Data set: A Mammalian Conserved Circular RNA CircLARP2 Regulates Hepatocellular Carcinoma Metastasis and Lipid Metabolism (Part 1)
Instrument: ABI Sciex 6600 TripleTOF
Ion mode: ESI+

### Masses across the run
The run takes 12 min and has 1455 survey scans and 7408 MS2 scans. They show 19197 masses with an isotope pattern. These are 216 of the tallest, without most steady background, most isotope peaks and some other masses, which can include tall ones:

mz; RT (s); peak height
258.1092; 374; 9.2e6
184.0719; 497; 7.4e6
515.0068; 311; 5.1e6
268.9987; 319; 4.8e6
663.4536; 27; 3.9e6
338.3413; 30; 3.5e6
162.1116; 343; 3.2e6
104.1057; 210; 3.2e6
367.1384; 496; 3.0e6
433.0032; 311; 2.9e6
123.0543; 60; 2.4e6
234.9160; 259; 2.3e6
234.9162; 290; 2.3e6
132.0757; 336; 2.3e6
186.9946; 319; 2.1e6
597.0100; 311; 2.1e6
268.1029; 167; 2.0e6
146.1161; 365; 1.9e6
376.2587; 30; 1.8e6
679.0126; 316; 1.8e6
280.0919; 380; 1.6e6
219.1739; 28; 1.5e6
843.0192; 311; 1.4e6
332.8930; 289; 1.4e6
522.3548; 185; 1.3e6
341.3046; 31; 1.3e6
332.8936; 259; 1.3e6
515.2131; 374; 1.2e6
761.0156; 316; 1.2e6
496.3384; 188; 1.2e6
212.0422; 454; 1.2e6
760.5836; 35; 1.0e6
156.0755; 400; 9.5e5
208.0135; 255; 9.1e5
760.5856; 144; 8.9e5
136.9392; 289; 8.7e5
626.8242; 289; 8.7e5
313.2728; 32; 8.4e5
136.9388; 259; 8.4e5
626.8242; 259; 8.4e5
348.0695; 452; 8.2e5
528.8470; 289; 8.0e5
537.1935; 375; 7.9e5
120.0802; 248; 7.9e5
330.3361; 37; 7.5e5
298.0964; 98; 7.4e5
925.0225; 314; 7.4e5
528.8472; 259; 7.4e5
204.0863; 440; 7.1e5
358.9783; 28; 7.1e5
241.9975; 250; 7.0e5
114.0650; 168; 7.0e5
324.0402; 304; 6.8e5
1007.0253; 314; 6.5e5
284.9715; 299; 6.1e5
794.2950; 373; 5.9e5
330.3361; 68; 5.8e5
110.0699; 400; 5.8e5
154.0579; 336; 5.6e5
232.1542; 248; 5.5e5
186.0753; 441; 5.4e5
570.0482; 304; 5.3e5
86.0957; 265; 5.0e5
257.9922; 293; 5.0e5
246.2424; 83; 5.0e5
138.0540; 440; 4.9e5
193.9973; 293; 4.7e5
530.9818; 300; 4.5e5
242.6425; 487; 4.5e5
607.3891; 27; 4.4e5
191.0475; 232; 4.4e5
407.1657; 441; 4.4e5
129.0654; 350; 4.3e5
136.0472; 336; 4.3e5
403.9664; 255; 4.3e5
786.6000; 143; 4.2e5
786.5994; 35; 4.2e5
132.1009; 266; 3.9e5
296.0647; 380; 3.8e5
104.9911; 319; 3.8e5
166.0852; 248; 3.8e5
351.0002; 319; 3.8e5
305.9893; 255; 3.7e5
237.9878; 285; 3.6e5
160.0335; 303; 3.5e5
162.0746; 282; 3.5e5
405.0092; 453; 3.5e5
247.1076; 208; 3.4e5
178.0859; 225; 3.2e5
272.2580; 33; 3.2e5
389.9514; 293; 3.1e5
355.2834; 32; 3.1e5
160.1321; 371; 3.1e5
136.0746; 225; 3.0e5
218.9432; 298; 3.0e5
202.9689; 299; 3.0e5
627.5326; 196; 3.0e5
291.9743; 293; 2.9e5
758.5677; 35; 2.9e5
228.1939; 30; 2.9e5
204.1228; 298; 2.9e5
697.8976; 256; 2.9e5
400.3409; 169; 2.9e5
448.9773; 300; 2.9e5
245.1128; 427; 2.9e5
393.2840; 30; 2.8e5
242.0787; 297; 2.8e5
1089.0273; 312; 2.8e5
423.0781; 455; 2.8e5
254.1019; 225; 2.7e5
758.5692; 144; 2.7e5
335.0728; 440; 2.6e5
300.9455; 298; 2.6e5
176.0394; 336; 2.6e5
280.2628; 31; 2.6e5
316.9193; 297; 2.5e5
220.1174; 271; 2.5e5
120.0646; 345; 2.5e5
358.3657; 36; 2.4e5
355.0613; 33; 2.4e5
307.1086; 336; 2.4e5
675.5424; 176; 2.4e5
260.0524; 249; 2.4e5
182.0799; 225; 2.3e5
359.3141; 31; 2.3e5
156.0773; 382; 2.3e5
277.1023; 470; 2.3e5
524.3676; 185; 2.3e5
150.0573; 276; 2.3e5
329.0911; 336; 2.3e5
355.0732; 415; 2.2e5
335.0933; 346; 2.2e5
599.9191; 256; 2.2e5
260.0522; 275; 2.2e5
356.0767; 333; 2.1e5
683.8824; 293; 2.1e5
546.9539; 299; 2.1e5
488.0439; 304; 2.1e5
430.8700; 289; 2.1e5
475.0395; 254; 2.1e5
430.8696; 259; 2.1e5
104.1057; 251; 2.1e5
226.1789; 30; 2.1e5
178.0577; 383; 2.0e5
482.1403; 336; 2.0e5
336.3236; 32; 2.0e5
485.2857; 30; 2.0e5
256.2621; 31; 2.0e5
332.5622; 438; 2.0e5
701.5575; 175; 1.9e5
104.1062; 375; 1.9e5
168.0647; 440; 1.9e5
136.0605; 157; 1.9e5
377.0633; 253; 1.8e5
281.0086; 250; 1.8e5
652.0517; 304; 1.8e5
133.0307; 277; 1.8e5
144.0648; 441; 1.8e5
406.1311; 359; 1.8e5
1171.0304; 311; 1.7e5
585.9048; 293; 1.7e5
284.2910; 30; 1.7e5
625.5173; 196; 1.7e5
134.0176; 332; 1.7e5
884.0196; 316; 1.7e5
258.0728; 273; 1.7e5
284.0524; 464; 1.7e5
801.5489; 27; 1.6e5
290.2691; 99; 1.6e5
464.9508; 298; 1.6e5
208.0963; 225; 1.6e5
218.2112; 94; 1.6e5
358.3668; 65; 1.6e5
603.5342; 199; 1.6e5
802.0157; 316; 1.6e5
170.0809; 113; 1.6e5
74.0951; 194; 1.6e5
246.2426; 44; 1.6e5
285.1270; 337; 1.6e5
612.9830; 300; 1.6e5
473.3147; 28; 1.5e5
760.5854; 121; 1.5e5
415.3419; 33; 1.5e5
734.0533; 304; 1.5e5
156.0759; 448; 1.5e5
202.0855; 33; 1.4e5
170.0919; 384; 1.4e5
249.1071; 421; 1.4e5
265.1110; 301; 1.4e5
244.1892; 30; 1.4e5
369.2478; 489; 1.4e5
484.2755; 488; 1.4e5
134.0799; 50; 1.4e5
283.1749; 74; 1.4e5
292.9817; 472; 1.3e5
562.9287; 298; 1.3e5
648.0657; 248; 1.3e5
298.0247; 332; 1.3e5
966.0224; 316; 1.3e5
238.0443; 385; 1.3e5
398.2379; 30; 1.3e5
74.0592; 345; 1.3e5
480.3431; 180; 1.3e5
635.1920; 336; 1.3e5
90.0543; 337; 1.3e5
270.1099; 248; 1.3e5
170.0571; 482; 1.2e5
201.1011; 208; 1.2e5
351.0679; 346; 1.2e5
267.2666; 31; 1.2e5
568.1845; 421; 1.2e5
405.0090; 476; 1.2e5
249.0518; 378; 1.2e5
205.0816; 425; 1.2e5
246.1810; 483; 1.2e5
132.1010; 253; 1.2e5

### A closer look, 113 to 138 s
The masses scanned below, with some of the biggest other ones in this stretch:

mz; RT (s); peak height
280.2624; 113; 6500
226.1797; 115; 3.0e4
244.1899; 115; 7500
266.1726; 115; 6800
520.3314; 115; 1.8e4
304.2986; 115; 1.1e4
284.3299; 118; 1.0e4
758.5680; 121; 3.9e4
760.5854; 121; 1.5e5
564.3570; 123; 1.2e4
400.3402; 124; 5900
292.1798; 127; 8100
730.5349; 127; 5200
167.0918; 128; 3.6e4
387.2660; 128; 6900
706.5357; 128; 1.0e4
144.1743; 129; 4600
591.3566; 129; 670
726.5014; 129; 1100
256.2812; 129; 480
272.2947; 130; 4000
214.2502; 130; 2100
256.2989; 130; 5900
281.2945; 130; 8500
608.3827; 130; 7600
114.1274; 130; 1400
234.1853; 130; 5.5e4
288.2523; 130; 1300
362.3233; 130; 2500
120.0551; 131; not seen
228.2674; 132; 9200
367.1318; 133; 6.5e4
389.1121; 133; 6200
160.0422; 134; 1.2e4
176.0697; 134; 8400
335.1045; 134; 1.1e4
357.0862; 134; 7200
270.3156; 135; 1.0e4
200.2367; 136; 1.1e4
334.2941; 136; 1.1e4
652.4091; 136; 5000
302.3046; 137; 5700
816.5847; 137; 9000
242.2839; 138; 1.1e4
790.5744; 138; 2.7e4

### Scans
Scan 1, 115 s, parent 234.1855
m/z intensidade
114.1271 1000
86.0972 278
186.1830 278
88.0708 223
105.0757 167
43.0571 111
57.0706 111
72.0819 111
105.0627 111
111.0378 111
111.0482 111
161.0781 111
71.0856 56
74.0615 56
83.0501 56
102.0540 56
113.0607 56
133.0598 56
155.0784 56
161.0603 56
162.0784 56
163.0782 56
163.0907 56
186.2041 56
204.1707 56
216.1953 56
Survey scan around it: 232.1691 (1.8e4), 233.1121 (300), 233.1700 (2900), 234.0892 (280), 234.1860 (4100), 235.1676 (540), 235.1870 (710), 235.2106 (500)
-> Ranked ion formulas (unconfirmed): C15H24NO+, score 0.28. Neutral losses: CH4S to 186.1830. Small ions: 114.1271 C7H16N+, 86.0972 C5H12N+, 83.0501 C5H7O+, 72.0819 C4H10N+, 71.0856 C5H11+, 57.0706 C4H9+. Possible markers: 86.0972 (leucine or isoleucine immonium).

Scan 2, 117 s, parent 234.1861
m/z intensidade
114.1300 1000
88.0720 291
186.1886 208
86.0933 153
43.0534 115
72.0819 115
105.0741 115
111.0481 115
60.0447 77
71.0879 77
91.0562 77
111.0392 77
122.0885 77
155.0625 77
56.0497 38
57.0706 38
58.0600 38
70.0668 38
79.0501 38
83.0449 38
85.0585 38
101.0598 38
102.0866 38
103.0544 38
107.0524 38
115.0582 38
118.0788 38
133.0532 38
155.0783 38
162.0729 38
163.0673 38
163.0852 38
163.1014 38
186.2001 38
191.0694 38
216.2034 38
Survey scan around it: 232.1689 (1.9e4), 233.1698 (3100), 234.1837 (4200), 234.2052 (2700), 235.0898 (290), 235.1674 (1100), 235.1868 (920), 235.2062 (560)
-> Small ions: 72.0819 C4H10N+, 60.0447 C2H6NO+, 43.0534 C3H7+.

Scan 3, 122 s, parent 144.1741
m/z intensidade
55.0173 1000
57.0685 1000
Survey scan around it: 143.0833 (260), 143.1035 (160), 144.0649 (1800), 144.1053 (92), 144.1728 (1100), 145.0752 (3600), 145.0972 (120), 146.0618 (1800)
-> The ion is C9H22N+. A better scan would help confirm this. The spectrum may be mixed.
Assigned peaks:
  57.0685 C4H9+

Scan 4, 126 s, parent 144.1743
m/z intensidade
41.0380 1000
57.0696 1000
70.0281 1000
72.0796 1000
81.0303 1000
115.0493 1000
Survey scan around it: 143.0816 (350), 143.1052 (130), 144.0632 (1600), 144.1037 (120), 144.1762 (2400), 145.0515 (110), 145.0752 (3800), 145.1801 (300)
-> The ion is C9H22N+.
Assigned peaks:
  41.0380 C3H5+
  57.0696 C4H9+
  72.0796 C4H10N+
Possible structures for C9H21N [M+H]+ (probability):
  nonan-1-amine, CCCCCCCCCN: 0.17
  2,3-dimethylheptan-4-amine, CCCC(N)C(C)C(C)C: 0.04
  4-ethyl-2-methylhexan-3-amine, CCC(CC)C(N)C(C)C: 0.03
  something else: 0.76

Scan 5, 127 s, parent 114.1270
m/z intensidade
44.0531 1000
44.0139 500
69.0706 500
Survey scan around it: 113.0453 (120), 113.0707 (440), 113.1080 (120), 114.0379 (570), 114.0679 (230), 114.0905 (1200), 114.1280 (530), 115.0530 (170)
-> Tentative composition C7H16N+. Some main peaks are unassigned, so the spectrum may be mixed. The spectrum may be mixed.

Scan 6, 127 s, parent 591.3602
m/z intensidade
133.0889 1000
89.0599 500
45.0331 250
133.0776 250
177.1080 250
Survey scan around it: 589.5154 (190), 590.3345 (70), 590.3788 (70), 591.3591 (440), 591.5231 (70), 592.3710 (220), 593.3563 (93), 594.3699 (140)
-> [M+H]+ of C26H54O14, probably HO-PEG13-OH, OCCOCCOCCOCCOCCOCCOCCOCCOCCOCCOCCOCCOCCO.

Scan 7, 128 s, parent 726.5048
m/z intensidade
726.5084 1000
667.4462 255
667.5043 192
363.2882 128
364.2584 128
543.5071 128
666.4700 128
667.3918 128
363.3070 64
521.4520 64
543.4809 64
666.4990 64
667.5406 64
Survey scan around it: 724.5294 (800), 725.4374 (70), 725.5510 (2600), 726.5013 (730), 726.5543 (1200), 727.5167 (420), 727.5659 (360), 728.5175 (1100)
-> Tentative composition C38H74NNaO8P+. This ion alone may not settle the call. The spectrum may be mixed.

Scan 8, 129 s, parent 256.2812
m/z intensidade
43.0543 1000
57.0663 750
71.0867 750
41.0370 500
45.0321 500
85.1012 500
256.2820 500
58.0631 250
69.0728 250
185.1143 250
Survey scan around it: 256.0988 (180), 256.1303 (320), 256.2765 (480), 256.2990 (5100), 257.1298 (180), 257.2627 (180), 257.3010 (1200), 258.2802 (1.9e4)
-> Small ions: 45.0321 C2H5O+, 43.0543 C3H7+, 41.0370 C3H5+.

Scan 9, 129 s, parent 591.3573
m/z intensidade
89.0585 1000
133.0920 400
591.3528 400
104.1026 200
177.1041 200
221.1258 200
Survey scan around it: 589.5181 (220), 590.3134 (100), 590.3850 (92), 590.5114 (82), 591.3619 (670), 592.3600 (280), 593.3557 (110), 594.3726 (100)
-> [M+H]+ of C26H54O14, probably HO-PEG13-OH, OCCOCCOCCOCCOCCOCCOCCOCCOCCOCCOCCOCCOCCO.
Assigned peaks:
  89.0585 C4H9O2+ from *CCOCCO
  591.3528 C26H55O14+ (precursor)
Possible structures for C26H54O14 [M+H]+ (probability):
  HO-PEG13-OH, OCCOCCOCCOCCOCCOCCOCCOCCOCCOCCOCCOCCOCCO: 0.72
  something else: 0.28

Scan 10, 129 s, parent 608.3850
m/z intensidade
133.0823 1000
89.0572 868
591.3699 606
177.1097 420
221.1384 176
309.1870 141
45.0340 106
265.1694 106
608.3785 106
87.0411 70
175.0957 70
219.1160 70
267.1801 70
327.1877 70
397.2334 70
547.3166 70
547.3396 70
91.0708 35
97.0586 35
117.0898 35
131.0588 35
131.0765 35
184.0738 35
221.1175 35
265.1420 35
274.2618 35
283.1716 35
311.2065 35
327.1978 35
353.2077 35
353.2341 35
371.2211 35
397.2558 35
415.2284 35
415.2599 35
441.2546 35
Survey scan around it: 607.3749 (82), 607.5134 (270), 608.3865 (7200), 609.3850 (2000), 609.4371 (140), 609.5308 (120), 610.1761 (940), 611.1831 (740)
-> Elutes with scan 6, and together they fit one molecule, C26H54O14, as [M+H]+ there and [M+NH4]+ here. The ion is then C26H58NO14+.

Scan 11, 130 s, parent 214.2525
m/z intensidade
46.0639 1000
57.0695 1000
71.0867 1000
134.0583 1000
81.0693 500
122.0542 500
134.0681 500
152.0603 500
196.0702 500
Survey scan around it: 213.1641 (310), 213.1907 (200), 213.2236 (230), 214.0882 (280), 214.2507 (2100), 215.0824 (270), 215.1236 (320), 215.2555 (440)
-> Ion C14H32N+, likely [M+H]+ of C14H31N; structure open.

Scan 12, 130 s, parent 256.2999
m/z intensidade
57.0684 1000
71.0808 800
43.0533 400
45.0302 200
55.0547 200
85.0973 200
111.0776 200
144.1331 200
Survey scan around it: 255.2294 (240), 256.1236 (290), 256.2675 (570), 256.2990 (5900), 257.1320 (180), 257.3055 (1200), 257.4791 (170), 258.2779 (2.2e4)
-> Tentative composition C17H38N+.
Assigned peaks:
  43.0533 C3H7+
  55.0547 C4H7+
  57.0684 C4H9+

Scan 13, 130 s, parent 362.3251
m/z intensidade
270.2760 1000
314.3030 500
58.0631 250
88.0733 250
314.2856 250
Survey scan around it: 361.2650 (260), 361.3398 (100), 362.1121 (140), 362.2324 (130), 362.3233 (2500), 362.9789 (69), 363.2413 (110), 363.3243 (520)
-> Ranked ion formulas (unconfirmed): C20H44NO4+, score 0.31.

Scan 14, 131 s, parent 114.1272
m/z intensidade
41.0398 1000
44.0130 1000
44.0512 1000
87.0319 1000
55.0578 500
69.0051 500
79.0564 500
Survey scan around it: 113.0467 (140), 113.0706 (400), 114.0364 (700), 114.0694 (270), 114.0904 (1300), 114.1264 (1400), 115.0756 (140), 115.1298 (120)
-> Tentative composition C7H16N+. Some main peaks are unassigned, so the spectrum may be mixed. The spectrum may be mixed.

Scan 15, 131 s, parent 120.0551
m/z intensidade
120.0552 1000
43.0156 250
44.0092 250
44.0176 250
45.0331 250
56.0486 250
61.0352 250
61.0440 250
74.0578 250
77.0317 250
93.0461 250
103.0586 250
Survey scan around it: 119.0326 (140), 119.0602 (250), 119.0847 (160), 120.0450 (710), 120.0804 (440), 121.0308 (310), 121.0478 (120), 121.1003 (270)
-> Tentative composition C6H6N3+. The call may need more than this one scan.

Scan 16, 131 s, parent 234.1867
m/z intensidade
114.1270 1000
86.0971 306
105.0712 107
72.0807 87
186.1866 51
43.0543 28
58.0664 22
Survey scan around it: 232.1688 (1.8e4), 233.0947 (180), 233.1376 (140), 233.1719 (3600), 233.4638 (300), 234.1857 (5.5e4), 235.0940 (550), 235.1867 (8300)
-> Ranked ion formulas (unconfirmed): C15H24NO+, score 0.36; C12H28NOS+, score 0.12. Small ions: 114.1270 C7H16N+, 86.0971 C5H12N+, 72.0807 C4H10N+. Possible markers: 86.0971 (leucine or isoleucine immonium).

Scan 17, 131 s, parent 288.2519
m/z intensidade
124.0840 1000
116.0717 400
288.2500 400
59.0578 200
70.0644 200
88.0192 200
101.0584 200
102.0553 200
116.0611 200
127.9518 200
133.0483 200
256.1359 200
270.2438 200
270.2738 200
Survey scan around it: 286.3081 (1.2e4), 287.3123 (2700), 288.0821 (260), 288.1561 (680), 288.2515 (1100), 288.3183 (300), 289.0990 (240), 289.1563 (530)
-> Small ions: 116.0717 C5H10NO2+, 102.0553 C4H8NO2+, 70.0644 C4H8N+. Possible markers: 70.0644 (proline immonium). The spectrum may be mixed.

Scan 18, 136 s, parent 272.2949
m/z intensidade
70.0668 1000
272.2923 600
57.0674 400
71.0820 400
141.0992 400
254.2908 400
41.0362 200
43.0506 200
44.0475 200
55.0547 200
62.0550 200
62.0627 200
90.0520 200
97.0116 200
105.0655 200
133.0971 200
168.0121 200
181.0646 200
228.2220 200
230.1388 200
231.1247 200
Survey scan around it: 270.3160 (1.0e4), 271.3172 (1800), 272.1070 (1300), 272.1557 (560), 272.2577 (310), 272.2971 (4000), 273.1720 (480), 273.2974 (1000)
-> Tentative composition C17H38NO+. Some main peaks are unassigned, so the spectrum may be mixed.

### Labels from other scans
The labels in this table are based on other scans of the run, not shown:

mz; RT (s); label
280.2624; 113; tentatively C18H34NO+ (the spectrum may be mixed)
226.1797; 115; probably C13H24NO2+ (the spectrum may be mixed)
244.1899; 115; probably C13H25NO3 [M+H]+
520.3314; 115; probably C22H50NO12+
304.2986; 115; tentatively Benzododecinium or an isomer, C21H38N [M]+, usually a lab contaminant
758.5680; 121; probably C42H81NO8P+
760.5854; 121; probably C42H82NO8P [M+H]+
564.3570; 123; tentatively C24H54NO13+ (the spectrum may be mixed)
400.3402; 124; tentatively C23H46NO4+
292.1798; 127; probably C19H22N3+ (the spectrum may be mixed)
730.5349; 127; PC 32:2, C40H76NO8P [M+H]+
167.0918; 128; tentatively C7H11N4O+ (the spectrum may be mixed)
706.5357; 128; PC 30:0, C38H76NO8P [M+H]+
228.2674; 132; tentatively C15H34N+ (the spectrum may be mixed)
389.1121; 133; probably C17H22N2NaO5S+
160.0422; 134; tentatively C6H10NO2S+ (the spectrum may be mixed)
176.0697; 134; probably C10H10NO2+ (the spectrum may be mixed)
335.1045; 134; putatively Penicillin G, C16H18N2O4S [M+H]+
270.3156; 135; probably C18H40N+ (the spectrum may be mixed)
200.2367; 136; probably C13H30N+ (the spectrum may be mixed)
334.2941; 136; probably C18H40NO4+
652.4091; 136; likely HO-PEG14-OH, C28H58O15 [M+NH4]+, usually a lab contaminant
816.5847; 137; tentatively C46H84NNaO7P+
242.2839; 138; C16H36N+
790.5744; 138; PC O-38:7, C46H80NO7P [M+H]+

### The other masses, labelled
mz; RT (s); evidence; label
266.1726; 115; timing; probably [M+Na]+ of the molecule that gives 244.1899 (C13H25NO3)
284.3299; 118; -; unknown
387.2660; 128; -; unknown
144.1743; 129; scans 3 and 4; probably C9H22N+ (the spectrum may be mixed)
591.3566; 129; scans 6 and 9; likely HO-PEG13-OH, C26H54O14 [M+H]+, usually a lab contaminant
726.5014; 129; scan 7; tentatively C38H74NNaO8P+ (the spectrum may be mixed)
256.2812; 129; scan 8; unknown
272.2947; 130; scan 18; tentatively C17H38NO+ (the spectrum may be mixed)
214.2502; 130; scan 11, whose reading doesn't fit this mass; unknown
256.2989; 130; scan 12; tentatively C17H38N+
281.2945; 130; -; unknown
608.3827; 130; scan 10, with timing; probably [M+NH4]+ of the molecule that gives 591.3566 (likely HO-PEG13-OH), usually a lab contaminant
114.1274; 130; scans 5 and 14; tentatively C7H16N+ (the spectrum may be mixed)
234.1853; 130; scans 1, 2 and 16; unknown
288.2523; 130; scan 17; unknown
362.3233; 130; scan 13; unknown
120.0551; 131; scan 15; tentatively C6H6N3+ (not in the survey scan, so doubtful)
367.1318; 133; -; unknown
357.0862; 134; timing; probably [M+Na]+ of the molecule that gives 335.1045 (putatively Penicillin G)
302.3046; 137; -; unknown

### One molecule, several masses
- At 115 s, 2 masses probably come from one molecule, C13H25NO3: 244.1899 [M+H]+ and 266.1726 [M+Na]+.
- At 129 s, 2 masses probably come from one molecule, likely HO-PEG13-OH (C26H54O14), usually a lab contaminant: 591.3566 [M+H]+ and 608.3827 [M+NH4]+.
- At 134 s, 2 masses probably come from one molecule, putatively Penicillin G (C16H18N2O4S): 335.1045 [M+H]+ and 357.0862 [M+Na]+.